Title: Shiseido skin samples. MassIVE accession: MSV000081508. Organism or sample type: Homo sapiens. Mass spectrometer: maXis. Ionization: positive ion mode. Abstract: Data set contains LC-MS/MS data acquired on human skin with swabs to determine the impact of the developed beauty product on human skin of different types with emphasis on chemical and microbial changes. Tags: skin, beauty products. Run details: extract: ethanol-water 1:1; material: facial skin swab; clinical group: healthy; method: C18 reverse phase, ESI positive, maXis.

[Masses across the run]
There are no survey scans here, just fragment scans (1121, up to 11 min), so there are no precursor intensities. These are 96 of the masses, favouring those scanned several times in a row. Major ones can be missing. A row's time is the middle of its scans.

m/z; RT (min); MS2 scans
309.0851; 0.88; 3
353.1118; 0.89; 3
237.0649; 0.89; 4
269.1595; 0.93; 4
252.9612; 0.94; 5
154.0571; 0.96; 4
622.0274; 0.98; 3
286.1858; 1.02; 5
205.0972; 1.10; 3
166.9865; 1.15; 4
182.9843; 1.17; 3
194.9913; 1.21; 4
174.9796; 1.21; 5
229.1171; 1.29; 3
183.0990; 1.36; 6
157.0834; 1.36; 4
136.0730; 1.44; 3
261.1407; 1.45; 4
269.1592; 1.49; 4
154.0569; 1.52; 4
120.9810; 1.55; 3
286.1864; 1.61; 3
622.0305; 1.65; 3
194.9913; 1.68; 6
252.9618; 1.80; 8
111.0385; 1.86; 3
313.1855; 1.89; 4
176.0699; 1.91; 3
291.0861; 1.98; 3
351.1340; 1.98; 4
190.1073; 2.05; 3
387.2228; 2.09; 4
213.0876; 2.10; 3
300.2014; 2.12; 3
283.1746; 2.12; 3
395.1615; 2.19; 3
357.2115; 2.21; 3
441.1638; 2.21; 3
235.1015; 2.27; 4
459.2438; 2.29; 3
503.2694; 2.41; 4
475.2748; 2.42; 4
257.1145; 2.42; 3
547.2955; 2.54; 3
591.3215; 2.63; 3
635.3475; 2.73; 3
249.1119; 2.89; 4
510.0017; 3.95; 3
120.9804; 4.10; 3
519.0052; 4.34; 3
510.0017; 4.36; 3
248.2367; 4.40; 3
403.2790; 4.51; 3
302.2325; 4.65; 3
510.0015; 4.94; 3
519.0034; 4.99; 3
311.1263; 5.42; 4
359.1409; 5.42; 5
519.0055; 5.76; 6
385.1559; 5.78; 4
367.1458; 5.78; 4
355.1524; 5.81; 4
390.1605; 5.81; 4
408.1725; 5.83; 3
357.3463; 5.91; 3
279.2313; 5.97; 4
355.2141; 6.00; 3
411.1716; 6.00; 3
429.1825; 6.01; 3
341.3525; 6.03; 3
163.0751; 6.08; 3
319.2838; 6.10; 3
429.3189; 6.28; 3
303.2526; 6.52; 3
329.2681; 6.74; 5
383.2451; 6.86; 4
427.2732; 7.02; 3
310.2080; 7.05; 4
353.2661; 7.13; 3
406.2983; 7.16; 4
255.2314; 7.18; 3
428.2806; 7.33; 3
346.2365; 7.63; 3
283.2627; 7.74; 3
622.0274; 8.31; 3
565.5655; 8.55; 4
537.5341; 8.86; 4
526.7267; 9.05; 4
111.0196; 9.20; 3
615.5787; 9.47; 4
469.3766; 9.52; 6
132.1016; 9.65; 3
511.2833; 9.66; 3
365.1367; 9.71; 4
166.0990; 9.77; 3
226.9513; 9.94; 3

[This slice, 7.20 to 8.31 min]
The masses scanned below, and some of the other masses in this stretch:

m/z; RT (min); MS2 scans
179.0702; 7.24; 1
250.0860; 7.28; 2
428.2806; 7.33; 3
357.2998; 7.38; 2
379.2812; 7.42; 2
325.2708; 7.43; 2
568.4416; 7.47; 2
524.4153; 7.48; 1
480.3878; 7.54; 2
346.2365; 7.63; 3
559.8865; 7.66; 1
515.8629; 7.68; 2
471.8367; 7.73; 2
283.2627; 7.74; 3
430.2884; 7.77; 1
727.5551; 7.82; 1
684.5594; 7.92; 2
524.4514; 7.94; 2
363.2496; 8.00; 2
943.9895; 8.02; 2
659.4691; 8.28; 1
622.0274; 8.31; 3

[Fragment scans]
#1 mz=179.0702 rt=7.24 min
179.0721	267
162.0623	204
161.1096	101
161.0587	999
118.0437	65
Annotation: C10H11O3+; most likely C10H10O3 as [M+H]+. No structure assigned. Estimated probability 0.95.
Ranked candidates for C10H10O3 [M+H]+:
0.14 Mellein, CC1Cc2cccc(O)c2C(=O)O1
0.04 4-Methoxycinnamic acid, COc1ccc(C=CC(=O)O)cc1
0.03 7-methoxy-2-methylidene-3H-1-benzofuran-3-ol, C=C1Oc2c(OC)cccc2C1O
0.79 other
Assigned peaks:
161.0587: C10H9O2+ (loss of H2O)
179.0721: precursor

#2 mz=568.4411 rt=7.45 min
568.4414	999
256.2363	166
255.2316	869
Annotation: C29H62NO9+; most likely C29H58O9 as [M+NH4]+. No structure assigned. Estimated probability 0.98.
Ranked candidates for C29H58O9 [M+NH4]+:
0.21 CCCCCCCCCCCCCC(=O)OCCOCCOCCOCCOCCOCCOCCOC (in silico)
0.79 other
Assigned peaks:
255.2316: C16H31O2+
568.4414: precursor

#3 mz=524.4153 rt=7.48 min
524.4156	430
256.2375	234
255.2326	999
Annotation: C27H58NO8+; most likely C27H54O8 as [M+NH4]+. No structure assigned. Estimated probability 0.97.
Ranked candidates for C27H54O8 [M+NH4]+:
0.23 CCCCCCCCCCCCCC(=O)OCCOCCOCCOCCOCCOCCOC (in silico)
0.77 other
Assigned peaks:
255.2326: C16H31O2+
524.4156: precursor

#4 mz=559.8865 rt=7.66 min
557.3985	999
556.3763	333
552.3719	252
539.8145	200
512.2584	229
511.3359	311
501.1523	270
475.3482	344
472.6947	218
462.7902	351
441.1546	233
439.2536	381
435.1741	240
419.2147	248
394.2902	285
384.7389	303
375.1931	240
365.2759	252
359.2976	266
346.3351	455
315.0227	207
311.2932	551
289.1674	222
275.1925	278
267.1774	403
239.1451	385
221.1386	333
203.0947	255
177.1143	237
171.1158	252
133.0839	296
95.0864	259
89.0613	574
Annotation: Low-mass fragments fit 95.0864 C7H11+, 89.0613 C4H9O2+.

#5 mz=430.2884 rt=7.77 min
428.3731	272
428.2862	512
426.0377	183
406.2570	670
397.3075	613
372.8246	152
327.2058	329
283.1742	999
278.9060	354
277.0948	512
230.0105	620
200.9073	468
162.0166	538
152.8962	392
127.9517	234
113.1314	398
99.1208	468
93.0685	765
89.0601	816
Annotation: Low-mass fragments fit 113.1314 C8H17+, 89.0601 C4H9O2+.

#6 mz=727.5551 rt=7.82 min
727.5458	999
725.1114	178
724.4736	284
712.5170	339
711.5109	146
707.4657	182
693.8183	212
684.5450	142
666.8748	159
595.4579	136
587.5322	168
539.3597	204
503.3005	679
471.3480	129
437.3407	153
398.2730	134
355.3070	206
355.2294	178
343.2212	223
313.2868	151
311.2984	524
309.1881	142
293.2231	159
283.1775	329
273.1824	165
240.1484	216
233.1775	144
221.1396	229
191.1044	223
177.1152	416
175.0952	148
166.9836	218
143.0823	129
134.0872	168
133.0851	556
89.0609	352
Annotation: Losses from the precursor: HNCO to 684.5450. Low-mass fragments fit 89.0609 C4H9O2+.

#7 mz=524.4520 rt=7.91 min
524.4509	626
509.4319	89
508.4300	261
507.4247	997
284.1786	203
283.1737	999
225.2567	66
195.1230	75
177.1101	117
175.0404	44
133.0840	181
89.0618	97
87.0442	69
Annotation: C28H62NO7+; most likely C28H58O7 as [M+NH4]+. No structure assigned. Estimated probability 0.94.
Ranked candidates for C28H58O7 [M+NH4]+:
0.52 CCCCCCCCCCCCCCCCOCCOCCOCCOCCOCCOCCO
0.48 other
Assigned peaks:
87.0442: C4H7O2+
195.1230: C8H19O5+
225.2567: C16H33+
283.1737: C12H27O7+
507.4247: C28H59O7+ (loss of NH3)
524.4509: precursor

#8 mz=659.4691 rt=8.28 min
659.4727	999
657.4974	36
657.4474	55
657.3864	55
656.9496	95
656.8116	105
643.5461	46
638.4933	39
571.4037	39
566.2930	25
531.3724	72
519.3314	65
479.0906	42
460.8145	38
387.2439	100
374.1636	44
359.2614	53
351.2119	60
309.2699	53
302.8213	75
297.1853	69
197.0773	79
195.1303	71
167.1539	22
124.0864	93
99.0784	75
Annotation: Ion formula probably C34H68NaO10+. This ion alone may not settle the call.

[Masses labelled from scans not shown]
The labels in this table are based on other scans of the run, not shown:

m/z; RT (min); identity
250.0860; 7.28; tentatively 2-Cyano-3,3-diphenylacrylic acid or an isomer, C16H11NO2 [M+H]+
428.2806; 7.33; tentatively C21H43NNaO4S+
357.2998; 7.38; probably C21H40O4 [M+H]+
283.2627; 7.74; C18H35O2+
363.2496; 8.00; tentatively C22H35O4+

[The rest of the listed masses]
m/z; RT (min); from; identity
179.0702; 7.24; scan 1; probably C10H10O3 [M+H]+
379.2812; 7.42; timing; probably [M+Na]+ of the molecule that gives 357.2998 (C21H40O4)
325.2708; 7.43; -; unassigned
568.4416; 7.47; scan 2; probably C29H58O9 [M+NH4]+
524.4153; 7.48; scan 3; probably C27H54O8 [M+NH4]+
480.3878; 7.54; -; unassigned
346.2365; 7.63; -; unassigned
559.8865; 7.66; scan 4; unassigned
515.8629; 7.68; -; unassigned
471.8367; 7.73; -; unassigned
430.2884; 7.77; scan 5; unassigned
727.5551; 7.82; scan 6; unassigned
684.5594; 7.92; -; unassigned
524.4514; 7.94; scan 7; probably C28H58O7 [M+NH4]+
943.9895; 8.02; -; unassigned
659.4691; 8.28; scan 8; tentatively C34H68NaO10+
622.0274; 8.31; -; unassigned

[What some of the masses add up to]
- At 7.38 min, 2 masses probably come from one molecule, C21H40O4: 357.2998 [M+H]+ and 379.2812 [M+Na]+.